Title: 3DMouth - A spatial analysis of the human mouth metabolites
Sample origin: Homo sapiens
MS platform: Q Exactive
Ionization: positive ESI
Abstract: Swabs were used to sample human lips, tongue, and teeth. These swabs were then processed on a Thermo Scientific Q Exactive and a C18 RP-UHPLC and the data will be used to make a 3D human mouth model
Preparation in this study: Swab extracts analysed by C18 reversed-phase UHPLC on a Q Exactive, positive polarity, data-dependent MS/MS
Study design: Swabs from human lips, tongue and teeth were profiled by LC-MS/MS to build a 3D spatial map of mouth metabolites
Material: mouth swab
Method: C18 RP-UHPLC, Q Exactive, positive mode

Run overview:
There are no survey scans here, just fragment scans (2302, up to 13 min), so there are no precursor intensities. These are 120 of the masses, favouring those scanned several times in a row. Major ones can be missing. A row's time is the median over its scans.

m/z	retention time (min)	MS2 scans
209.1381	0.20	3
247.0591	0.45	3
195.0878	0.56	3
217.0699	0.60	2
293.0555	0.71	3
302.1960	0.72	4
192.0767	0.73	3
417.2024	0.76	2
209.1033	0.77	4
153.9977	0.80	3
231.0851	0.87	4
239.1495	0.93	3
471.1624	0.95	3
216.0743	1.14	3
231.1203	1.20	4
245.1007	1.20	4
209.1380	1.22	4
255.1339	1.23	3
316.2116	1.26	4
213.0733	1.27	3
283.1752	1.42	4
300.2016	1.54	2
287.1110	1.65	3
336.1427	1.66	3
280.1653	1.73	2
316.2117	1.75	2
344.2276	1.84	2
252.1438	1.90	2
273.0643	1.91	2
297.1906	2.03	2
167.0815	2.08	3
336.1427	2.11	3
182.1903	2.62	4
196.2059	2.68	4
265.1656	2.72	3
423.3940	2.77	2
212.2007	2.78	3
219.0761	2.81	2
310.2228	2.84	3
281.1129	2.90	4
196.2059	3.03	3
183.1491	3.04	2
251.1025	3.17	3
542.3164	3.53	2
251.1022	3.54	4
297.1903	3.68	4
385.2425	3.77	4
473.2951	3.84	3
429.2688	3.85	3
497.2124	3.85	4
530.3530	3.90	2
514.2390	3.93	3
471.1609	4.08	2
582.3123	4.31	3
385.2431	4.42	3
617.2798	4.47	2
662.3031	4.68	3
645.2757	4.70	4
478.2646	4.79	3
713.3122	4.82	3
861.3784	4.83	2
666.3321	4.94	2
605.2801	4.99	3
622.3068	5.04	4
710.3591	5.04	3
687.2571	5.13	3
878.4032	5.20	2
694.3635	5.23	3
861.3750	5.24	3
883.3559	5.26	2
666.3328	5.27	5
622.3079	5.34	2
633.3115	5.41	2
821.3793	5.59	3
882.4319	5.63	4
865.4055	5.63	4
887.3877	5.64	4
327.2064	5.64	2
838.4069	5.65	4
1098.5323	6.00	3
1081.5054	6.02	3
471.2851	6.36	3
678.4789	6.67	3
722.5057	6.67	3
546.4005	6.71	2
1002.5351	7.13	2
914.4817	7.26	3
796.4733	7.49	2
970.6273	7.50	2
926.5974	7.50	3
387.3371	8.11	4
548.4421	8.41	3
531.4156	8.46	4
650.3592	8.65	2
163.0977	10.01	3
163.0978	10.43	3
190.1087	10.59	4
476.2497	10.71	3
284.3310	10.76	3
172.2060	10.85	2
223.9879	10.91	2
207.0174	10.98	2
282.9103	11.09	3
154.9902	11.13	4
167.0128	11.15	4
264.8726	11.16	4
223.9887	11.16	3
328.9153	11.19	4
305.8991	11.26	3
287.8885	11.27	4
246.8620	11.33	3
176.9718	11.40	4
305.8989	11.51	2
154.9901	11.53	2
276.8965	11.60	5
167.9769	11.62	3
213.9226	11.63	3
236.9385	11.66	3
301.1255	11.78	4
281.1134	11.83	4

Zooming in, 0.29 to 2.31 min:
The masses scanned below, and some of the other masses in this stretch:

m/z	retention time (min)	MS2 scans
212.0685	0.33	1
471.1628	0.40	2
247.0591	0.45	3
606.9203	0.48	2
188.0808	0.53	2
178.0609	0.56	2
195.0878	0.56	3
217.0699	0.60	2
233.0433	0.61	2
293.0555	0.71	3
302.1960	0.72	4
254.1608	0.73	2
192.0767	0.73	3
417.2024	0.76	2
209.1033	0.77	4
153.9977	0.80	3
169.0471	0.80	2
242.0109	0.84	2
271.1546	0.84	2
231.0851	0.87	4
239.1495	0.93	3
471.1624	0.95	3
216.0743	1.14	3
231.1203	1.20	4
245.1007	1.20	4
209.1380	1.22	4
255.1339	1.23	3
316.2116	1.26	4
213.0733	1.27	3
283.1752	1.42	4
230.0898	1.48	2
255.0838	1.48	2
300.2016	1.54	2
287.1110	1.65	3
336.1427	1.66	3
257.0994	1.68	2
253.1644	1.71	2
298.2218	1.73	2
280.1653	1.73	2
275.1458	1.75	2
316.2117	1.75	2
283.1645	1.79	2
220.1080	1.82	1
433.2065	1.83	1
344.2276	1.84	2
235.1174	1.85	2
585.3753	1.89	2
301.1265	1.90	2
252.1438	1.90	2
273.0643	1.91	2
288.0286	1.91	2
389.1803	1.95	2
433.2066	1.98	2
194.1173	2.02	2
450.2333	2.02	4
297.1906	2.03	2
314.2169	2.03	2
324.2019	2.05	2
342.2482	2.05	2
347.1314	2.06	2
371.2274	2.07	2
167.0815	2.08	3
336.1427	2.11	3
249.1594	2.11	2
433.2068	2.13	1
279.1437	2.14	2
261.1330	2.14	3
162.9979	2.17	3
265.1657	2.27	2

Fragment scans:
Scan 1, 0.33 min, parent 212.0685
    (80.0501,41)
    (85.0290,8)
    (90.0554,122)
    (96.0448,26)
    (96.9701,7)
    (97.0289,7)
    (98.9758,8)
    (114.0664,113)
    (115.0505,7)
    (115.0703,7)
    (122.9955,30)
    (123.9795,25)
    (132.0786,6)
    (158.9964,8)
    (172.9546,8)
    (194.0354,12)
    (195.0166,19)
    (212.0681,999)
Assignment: Ion formula C8H15KNO3+; adduct and structure open. Another ion of the same compound would help confirm this.
Peak assignments: 80.0501 C5H6N+; 85.0290 C4H5O2+; 90.0554 C3H8NO2+; 96.0448 C5H6NO+; 97.0289 C5H5O2+; 123.9795 C3H3KNO2+ loss of C5H12O; 212.0681 C8H15KNO3+ (precursor)

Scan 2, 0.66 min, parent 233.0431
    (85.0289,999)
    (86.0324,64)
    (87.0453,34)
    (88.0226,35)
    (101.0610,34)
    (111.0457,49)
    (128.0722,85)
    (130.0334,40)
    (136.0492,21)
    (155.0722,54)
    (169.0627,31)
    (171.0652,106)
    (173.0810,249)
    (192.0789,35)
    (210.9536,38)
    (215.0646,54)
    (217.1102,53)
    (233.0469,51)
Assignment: Ion formula C8H10KN4O2+; adduct and structure open. Another ion of the same compound would help confirm this.
Peak assignments: 85.0289 C4H5O2+

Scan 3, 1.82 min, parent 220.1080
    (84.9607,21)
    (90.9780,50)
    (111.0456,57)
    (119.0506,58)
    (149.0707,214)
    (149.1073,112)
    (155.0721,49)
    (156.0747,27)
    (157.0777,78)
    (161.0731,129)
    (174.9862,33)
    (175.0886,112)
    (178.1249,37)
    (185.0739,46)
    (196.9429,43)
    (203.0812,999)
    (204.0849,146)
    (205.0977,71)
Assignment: Ion formula C11H14N3O2+; adduct and structure open. Another ion of the same compound would help confirm this.
Peak assignments: 149.0707 C8H9N2O+ loss of C3H5NO; 149.1073 C9H13N2+ loss of C2HNO2; 203.0812 C11H11N2O2+ loss of NH3

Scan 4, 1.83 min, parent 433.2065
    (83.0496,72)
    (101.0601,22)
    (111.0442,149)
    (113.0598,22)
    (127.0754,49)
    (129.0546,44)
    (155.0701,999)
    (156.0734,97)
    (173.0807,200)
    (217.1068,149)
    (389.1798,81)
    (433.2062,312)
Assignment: [M+H]+ of C20H32O10; best candidate, uncertain: 1,4,7,14,17,20-hexaoxacyclohexacosane-8,13,21,26-tetrone, O=C1CCCCC(=O)OCCOCCOC(=O)CCCCC(=O)OCCOCCO1.
Structure candidates for C20H32O10 [M+H]+, most likely first: 1,4,7,14,17,20-hexaoxacyclohexacosane-8,13,21,26-tetrone, O=C1CCCCC(=O)OCCOCCOC(=O)CCCCC(=O)OCCOCCO1: 0.67; none of these: 0.33
Peak assignments: 83.0496 C5H7O+; 111.0442 C6H7O2+; 127.0754 C7H11O2+; 129.0546 C6H9O3+; 217.1068 C10H17O5+; 389.1798 C18H29O9+ loss of C2H4O; 433.2062 C20H33O10+ (precursor)

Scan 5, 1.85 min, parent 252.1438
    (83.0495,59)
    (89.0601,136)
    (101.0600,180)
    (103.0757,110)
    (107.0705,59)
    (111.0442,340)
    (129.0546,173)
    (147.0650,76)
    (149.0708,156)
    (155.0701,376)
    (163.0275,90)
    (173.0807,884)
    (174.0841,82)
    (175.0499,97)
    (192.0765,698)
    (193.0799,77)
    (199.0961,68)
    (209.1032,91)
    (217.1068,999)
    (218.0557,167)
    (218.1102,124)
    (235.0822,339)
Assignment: [M+NH4]+ of C10H18O6; a weak lead is 6-[2-(2-hydroxyethoxy)ethoxy]-6-oxohexanoic acid, O=C(O)CCCCC(=O)OCCOCCO or something close to it.
Structure candidates for C10H18O6 [M+NH4]+, most likely first: 6-[2-(2-hydroxyethoxy)ethoxy]-6-oxohexanoic acid, O=C(O)CCCCC(=O)OCCOCCO: 0.41; bis(2-hydroxyethyl) hexanedioate, O=C(CCCCC(=O)OCCO)OCCO: 0.22; bis(2-hydroxyethyl) 3-methylpentanedioate, CC(CC(=O)OCCO)CC(=O)OCCO: 0.04; none of these: 0.33
Peak assignments: 83.0495 C5H7O+; 89.0601 C4H9O2+; 101.0600 C5H9O2+; 103.0757 C5H11O2+; 107.0705 C4H11O3+; 111.0442 C6H7O2+; 129.0546 C6H9O3+; 147.0650 C6H11O4+; 199.0961 C10H15O4+ loss of 2 H2O + NH3; 209.1032 C8H17O6+ loss of C2H5N; 217.1068 C10H17O5+ loss of H2O + NH3

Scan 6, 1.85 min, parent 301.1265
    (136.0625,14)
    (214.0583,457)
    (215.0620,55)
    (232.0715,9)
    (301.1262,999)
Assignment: Ion C13H18N4NaO3+, likely [M+Na]+ of C13H18N4O3; structure open. Another ion of the same compound would help confirm this.
Peak assignments: 214.0583 C9H9N3NaO2+ loss of C4H9NO; 301.1262 C13H18N4NaO3+ (precursor)

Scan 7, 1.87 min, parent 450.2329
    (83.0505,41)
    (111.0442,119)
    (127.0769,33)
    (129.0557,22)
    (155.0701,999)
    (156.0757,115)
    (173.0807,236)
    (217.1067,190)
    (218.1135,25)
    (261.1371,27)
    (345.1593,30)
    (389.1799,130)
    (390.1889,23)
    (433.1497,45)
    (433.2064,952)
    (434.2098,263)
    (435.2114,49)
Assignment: Likely 1,4,7,14,17,20-hexaoxacyclohexacosane-8,13,21,26-tetrone, O=C1CCCCC(=O)OCCOCCOC(=O)CCCCC(=O)OCCOCCO1 (C20H32O10, [M+NH4]+). Class: Carboxylic acids and derivatives.
Structure candidates for C20H32O10 [M+NH4]+, most likely first: 1,4,7,14,17,20-hexaoxacyclohexacosane-8,13,21,26-tetrone, O=C1CCCCC(=O)OCCOCCOC(=O)CCCCC(=O)OCCOCCO1: 0.74; none of these: 0.26
Peak assignments: 111.0442 C6H7O2+; 217.1067 C10H17O5+; 389.1799 C18H29O9+ loss of C2H7NO; 433.2064 C20H33O10+ loss of NH3

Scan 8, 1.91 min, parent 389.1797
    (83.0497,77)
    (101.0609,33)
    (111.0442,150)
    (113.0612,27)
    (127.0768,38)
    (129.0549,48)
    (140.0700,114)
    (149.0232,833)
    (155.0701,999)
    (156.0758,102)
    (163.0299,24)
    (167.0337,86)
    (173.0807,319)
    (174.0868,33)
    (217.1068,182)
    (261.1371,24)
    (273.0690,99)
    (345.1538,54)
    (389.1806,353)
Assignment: [M+H]+ of C18H28O9; best candidate, uncertain: 1,4,7,14,17-pentaoxacyclotricosane-8,13,18,23-tetrone, O=C1CCCCC(=O)OCCOC(=O)CCCCC(=O)OCCOCCO1.
Structure candidates for C18H28O9 [M+H]+, most likely first: 1,4,7,14,17-pentaoxacyclotricosane-8,13,18,23-tetrone, O=C1CCCCC(=O)OCCOC(=O)CCCCC(=O)OCCOCCO1: 0.65; none of these: 0.35
Peak assignments: 83.0497 C5H7O+; 111.0442 C6H7O2+; 129.0549 C6H9O3+; 149.0232 C8H5O3+; 167.0337 C8H7O4+; 217.1068 C10H17O5+; 345.1538 C16H25O8+ loss of C2H4O; 389.1806 C18H29O9+ (precursor)

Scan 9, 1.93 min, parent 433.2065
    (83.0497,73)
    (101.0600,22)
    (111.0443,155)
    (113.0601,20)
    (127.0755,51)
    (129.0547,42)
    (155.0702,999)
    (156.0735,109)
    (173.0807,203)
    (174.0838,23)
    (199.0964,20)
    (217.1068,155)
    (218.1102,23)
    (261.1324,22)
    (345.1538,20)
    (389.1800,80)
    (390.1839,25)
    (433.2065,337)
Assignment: [M+H]+ of C20H32O10; best candidate, uncertain: 1,4,7,14,17,20-hexaoxacyclohexacosane-8,13,21,26-tetrone, O=C1CCCCC(=O)OCCOCCOC(=O)CCCCC(=O)OCCOCCO1. Class: Carboxylic acids and derivatives.
Structure candidates for C20H32O10 [M+H]+, most likely first: 1,4,7,14,17,20-hexaoxacyclohexacosane-8,13,21,26-tetrone, O=C1CCCCC(=O)OCCOCCOC(=O)CCCCC(=O)OCCOCCO1: 0.67; none of these: 0.33
Peak assignments: 83.0497 C5H7O+; 111.0443 C6H7O2+; 127.0755 C7H11O2+; 129.0547 C6H9O3+; 217.1068 C10H17O5+; 389.1800 C18H29O9+ loss of C2H4O; 433.2065 C20H33O10+ (precursor)

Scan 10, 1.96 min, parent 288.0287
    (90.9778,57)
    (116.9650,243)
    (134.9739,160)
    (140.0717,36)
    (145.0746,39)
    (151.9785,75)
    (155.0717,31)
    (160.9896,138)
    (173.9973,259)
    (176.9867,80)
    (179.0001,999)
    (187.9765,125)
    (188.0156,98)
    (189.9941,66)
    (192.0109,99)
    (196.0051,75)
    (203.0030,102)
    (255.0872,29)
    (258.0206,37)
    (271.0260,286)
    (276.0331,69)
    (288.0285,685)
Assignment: Reads as iron adduct ion (FeC10H16O6+).

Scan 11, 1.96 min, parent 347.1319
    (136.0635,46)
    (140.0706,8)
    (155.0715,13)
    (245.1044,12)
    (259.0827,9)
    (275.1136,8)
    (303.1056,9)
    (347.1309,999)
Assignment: Tentative composition C13H24NaO9+. Another ion of the same compound would help confirm this.

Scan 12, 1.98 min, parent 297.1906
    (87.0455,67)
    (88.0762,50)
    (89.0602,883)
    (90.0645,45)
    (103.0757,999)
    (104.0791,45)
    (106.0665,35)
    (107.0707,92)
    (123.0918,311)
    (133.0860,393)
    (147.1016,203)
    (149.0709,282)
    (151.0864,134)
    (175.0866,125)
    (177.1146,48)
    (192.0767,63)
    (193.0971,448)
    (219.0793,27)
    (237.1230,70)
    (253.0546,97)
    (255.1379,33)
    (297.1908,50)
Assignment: Ion C13H29O7+, likely [M+H]+ of C13H28O7; structure open. A better scan would help confirm this.
Structure candidates for C13H28O7 [M+H]+, most likely first: hexaethylene glycol monomethyl ether, COCCOCCOCCOCCOCCOCCO: 0.47; none of these: 0.53
Peak assignments: 89.0602 C4H9O2+; 103.0757 C5H11O2+; 107.0707 C4H11O3+; 147.1016 C7H15O3+; 297.1908 C13H29O7+ (precursor)

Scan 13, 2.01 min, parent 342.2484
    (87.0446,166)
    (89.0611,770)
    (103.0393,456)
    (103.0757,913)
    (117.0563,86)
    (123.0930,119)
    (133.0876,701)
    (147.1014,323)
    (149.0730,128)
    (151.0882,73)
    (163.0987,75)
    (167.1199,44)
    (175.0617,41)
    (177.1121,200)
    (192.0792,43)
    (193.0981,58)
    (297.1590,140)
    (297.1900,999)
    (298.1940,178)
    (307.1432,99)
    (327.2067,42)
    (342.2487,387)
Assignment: Ion C15H36NO7+, likely [M+NH4]+ of C15H32O7; structure open. A better scan would help confirm this.
Peak assignments: 87.0446 C4H7O2+; 103.0393 C4H7O3+; 103.0757 C5H11O2+; 147.1014 C7H15O3+; 177.1121 C8H17O4+; 297.1900 C13H29O7+ loss of C2H7N; 342.2487 C15H36NO7+ (precursor)

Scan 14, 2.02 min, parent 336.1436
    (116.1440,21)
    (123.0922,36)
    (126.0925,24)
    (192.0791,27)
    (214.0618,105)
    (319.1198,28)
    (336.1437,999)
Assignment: Tentative composition C16H19N5NaO2+. A better scan would help confirm this.
Peak assignments: 123.0922 C7H11N2+; 126.0925 C7H12NO+; 192.0791 C12H11NNa+; 214.0618 C11H8N3O2+; 336.1437 C16H19N5NaO2+ (precursor)

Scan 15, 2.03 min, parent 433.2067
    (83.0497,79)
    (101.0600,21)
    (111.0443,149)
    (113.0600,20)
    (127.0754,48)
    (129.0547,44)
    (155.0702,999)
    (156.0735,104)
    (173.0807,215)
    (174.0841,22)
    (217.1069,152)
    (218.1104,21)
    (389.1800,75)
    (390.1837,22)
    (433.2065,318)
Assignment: [M+H]+ of C20H32O10; best candidate, uncertain: 1,4,7,14,17,20-hexaoxacyclohexacosane-8,13,21,26-tetrone, O=C1CCCCC(=O)OCCOCCOC(=O)CCCCC(=O)OCCOCCO1. Class: Carboxylic acids and derivatives.
Structure candidates for C20H32O10 [M+H]+, most likely first: 1,4,7,14,17,20-hexaoxacyclohexacosane-8,13,21,26-tetrone, O=C1CCCCC(=O)OCCOCCOC(=O)CCCCC(=O)OCCOCCO1: 0.67; none of these: 0.33
Peak assignments: 83.0497 C5H7O+; 111.0443 C6H7O2+; 127.0754 C7H11O2+; 129.0547 C6H9O3+; 217.1069 C10H17O5+; 389.1800 C18H29O9+ loss of C2H4O; 433.2065 C20H33O10+ (precursor)

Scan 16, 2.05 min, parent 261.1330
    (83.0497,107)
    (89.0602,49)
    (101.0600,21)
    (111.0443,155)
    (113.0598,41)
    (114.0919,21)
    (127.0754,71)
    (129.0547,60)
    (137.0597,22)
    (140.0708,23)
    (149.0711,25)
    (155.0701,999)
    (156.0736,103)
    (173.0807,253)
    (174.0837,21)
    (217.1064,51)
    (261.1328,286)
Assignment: Reads as magnesium adduct ion (MgC12H19N3O2+).

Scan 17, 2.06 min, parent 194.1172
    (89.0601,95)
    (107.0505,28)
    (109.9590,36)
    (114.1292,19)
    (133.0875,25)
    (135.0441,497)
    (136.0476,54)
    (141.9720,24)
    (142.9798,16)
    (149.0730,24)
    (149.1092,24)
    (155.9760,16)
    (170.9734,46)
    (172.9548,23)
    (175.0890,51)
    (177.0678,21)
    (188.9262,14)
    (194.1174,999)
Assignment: Ion formula C11H16NO2+; adduct and structure open. A better scan would help confirm this.
Peak assignments: 135.0441 C8H7O2+ loss of C3H9N; 194.1174 C11H16NO2+ (precursor)

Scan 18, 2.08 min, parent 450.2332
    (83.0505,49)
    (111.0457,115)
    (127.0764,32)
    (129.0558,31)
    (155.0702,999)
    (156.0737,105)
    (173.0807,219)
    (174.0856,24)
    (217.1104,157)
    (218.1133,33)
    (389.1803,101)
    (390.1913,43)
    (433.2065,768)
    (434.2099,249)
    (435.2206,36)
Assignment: Likely 1,4,7,14,17,20-hexaoxacyclohexacosane-8,13,21,26-tetrone, O=C1CCCCC(=O)OCCOCCOC(=O)CCCCC(=O)OCCOCCO1 (C20H32O10, [M+NH4]+). Class: Carboxylic acids and derivatives.
Structure candidates for C20H32O10 [M+NH4]+, most likely first: 1,4,7,14,17,20-hexaoxacyclohexacosane-8,13,21,26-tetrone, O=C1CCCCC(=O)OCCOCCOC(=O)CCCCC(=O)OCCOCCO1: 0.74; none of these: 0.26
Peak assignments: 217.1104 C13H15NO2+•; 389.1803 C18H29O9+ loss of C2H7NO; 433.2065 C20H33O10+ loss of NH3

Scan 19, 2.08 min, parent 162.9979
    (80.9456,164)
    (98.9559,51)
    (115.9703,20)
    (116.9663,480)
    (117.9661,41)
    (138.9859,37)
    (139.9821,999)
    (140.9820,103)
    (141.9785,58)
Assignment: Reads as inorganic or metal-containing ion.

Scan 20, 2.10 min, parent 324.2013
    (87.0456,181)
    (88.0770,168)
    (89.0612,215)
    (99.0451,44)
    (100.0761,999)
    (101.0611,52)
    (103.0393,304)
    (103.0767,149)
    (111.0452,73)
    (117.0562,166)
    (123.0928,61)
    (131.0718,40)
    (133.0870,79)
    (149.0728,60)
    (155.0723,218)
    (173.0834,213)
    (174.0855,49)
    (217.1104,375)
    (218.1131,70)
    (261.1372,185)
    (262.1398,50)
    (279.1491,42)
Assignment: Ion formula C14H30NO7+; adduct and structure open. A better scan would help confirm this.
Peak assignments: 99.0451 C5H7O2+; 103.0393 C4H7O3+; 111.0452 C6H7O2+

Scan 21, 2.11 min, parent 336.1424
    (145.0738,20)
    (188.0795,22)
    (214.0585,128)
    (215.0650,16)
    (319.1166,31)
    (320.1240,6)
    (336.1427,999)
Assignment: Ion C16H19N5NaO2+, likely [M+Na]+ of C16H19N5O2; structure open.
Peak assignments: 145.0738 C7H10N2Na+; 188.0795 C8H11N3NaO+; 214.0585 C9H9N3NaO2+; 319.1166 C16H16N4NaO2+ loss of NH3; 336.1427 C16H19N5NaO2+ (precursor)

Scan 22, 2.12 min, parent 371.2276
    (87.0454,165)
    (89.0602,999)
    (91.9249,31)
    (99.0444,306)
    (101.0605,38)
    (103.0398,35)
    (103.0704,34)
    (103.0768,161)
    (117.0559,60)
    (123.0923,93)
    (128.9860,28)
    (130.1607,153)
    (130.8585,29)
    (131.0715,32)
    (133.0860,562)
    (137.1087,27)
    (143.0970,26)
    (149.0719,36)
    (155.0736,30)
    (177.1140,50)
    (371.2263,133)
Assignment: [M+H]+ of C16H34O9; a weak lead is Octaethylene glycol, OCCOCCOCCOCCOCCOCCOCCOCCO or something close to it. Another ion of the same compound would help confirm this.
Peak assignments: 89.0602 C4H9O2+; 99.0444 C5H7O2+; 371.2263 C16H35O9+ (precursor)

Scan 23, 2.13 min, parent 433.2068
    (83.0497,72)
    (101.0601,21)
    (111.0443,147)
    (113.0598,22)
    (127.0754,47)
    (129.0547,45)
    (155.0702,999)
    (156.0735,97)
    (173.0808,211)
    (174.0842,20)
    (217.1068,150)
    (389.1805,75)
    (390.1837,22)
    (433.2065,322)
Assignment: [M+H]+ of C20H32O10; best candidate, uncertain: 1,4,7,14,17,20-hexaoxacyclohexacosane-8,13,21,26-tetrone, O=C1CCCCC(=O)OCCOCCOC(=O)CCCCC(=O)OCCOCCO1. Class: Carboxylic acids and derivatives.
Structure candidates for C20H32O10 [M+H]+, most likely first: 1,4,7,14,17,20-hexaoxacyclohexacosane-8,13,21,26-tetrone, O=C1CCCCC(=O)OCCOCCOC(=O)CCCCC(=O)OCCOCCO1: 0.67; none of these: 0.33
Peak assignments: 83.0497 C5H7O+; 111.0443 C6H7O2+; 127.0754 C7H11O2+; 129.0547 C6H9O3+; 217.1068 C10H17O5+; 389.1805 C18H29O9+ loss of C2H4O; 433.2065 C20H33O10+ (precursor)

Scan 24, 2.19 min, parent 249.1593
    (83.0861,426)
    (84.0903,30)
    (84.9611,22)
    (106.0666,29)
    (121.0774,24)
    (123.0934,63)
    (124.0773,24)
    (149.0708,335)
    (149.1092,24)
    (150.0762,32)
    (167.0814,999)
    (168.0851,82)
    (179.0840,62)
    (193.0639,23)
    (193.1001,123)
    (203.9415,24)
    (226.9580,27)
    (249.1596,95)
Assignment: Tentative composition C14H21N2O2+. Another ion of the same compound would help confirm this.
Peak assignments: 83.0861 C6H11+; 149.0708 C8H9N2O+; 167.0814 C8H11N2O2+ loss of C6H10; 249.1596 C14H21N2O2+ (precursor)

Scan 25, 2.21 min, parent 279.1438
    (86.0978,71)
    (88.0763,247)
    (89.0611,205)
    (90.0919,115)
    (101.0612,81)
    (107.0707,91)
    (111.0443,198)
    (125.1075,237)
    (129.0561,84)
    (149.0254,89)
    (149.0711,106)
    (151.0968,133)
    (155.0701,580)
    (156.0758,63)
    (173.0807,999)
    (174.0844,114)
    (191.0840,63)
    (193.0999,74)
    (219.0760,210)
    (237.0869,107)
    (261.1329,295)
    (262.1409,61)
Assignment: Ion C13H19N4O3+, likely [M+H]+ of C13H18N4O3; structure open. A better scan would help confirm this.
Peak assignments: 88.0763 C4H10NO+; 90.0919 C4H12NO+; 107.0707 C4H11O3+; 111.0443 C6H7O2+; 125.1075 C7H13N2+; 149.0711 C8H9N2O+; 219.0760 C11H11N2O3+ loss of C2H8N2

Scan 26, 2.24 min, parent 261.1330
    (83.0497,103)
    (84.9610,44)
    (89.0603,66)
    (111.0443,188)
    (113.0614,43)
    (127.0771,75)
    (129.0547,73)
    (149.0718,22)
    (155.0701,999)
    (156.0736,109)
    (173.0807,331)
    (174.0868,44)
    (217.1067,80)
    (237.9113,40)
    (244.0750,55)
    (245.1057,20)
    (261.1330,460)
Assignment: Reads as magnesium adduct ion (MgC12H19N3O2+).

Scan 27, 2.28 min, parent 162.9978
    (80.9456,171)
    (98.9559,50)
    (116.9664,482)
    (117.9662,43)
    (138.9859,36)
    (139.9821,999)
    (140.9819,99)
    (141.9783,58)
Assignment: Reads as inorganic or metal-containing ion.

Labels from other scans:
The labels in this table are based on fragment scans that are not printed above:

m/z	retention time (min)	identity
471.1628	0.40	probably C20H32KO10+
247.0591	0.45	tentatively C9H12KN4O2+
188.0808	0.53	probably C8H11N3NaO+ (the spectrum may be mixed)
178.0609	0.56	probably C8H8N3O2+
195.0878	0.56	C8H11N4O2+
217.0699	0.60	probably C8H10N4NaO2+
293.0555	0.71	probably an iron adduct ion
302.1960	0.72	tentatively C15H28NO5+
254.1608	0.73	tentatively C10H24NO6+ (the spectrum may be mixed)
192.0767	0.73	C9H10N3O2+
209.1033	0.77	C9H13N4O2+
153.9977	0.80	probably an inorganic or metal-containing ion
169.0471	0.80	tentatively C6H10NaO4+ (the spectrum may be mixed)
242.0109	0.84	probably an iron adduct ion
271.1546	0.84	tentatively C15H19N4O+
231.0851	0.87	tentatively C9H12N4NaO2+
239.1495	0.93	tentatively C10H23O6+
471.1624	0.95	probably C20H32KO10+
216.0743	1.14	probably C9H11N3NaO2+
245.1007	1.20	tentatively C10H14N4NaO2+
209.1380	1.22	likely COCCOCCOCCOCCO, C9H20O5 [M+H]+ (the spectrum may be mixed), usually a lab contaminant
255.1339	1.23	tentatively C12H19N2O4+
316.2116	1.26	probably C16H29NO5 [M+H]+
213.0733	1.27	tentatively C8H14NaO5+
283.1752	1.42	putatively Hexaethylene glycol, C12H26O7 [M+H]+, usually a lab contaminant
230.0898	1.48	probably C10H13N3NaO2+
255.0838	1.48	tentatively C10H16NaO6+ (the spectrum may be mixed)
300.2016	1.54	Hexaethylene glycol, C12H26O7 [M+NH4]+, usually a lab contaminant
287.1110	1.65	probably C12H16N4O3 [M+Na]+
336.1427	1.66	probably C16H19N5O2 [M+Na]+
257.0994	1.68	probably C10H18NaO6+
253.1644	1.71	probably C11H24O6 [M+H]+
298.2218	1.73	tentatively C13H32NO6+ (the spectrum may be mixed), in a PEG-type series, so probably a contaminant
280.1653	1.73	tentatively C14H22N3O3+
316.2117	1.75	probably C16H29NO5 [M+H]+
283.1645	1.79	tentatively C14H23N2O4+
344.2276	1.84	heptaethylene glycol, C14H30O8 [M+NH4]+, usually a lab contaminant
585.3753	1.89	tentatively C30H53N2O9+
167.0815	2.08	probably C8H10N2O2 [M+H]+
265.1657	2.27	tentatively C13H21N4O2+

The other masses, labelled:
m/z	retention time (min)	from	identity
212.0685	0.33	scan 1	probably C8H15KNO3+
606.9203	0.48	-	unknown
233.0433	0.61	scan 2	probably C8H10KN4O2+
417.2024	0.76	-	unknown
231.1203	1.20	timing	probably [M+Na]+ of the molecule that gives 209.1380 (likely COCCOCCOCCOCCO), usually a lab contaminant
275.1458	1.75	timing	probably [M+Na]+ of the molecule that gives 253.1644 (C11H24O6)
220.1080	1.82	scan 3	probably C11H14N3O2+
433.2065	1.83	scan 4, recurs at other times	tentatively 1,4,7,14,17,20-hexaoxacyclohexacosane-8,13,21,26-tetrone, C20H32O10 [M+H]+, usually a lab contaminant (perhaps background, or a peak's tail)
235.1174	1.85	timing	probably [M+H]+ of the molecule that gives 252.1438 (C10H18O6), usually a lab contaminant
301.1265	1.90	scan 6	probably C13H18N4O3 [M+Na]+
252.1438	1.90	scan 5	tentatively 6-[2-(2-hydroxyethoxy)ethoxy]-6-oxohexanoic acid or an isomer, C10H18O6 [M+NH4]+, usually a lab contaminant
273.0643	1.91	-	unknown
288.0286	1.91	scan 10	probably an iron adduct ion
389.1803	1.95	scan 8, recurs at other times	tentatively 1,4,7,14,17-pentaoxacyclotricosane-8,13,18,23-tetrone, C18H28O9 [M+H]+, usually a lab contaminant (perhaps background, or a peak's tail)
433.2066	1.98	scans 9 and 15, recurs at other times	tentatively 1,4,7,14,17,20-hexaoxacyclohexacosane-8,13,21,26-tetrone, C20H32O10 [M+H]+, usually a lab contaminant (perhaps background, or a peak's tail)
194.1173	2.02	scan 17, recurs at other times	probably C11H16NO2+ (perhaps background, or a peak's tail)
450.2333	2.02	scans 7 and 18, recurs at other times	likely 1,4,7,14,17,20-hexaoxacyclohexacosane-8,13,21,26-tetrone, C20H32O10 [M+NH4]+, usually a lab contaminant (perhaps background, or a peak's tail)
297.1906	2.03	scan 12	probably C13H28O7 [M+H]+
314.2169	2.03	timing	probably [M+NH4]+ of the molecule that gives 297.1906 (C13H28O7)
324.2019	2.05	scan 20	probably C14H30NO7+
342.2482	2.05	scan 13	probably C15H32O7 [M+NH4]+, in a PEG-type series, so probably a contaminant
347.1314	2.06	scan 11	tentatively C13H24NaO9+
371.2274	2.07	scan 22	tentatively Octaethylene glycol or an isomer, C16H34O9 [M+H]+, usually a lab contaminant
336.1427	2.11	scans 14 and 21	probably C16H19N5O2 [M+Na]+
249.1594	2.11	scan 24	tentatively C14H21N2O2+
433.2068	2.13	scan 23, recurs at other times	tentatively 1,4,7,14,17,20-hexaoxacyclohexacosane-8,13,21,26-tetrone, C20H32O10 [M+H]+, usually a lab contaminant (perhaps background, or a peak's tail)
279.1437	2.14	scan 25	probably C13H18N4O3 [M+H]+
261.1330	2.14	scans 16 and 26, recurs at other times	probably a magnesium adduct ion (perhaps background, or a peak's tail)
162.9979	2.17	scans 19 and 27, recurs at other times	probably an inorganic or metal-containing ion (perhaps background, or a peak's tail)

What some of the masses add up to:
- At 1.22 min, 2 masses probably come from one molecule, likely COCCOCCOCCOCCO (C9H20O5), usually a lab contaminant: 209.1380 [M+H]+ and 231.1203 [M+Na]+.
- At 1.71 min, 2 masses probably come from one molecule, C11H24O6: 253.1644 [M+H]+ and 275.1458 [M+Na]+.
- At 1.90 min, 2 masses probably come from one molecule, tentatively 6-[2-(2-hydroxyethoxy)ethoxy]-6-oxohexanoic acid or an isomer (C10H18O6), usually a lab contaminant: 252.1438 [M+NH4]+ and 235.1174 [M+H]+.
- At 2.03 min, 2 masses probably come from one molecule, C13H28O7: 297.1906 [M+H]+ and 314.2169 [M+NH4]+.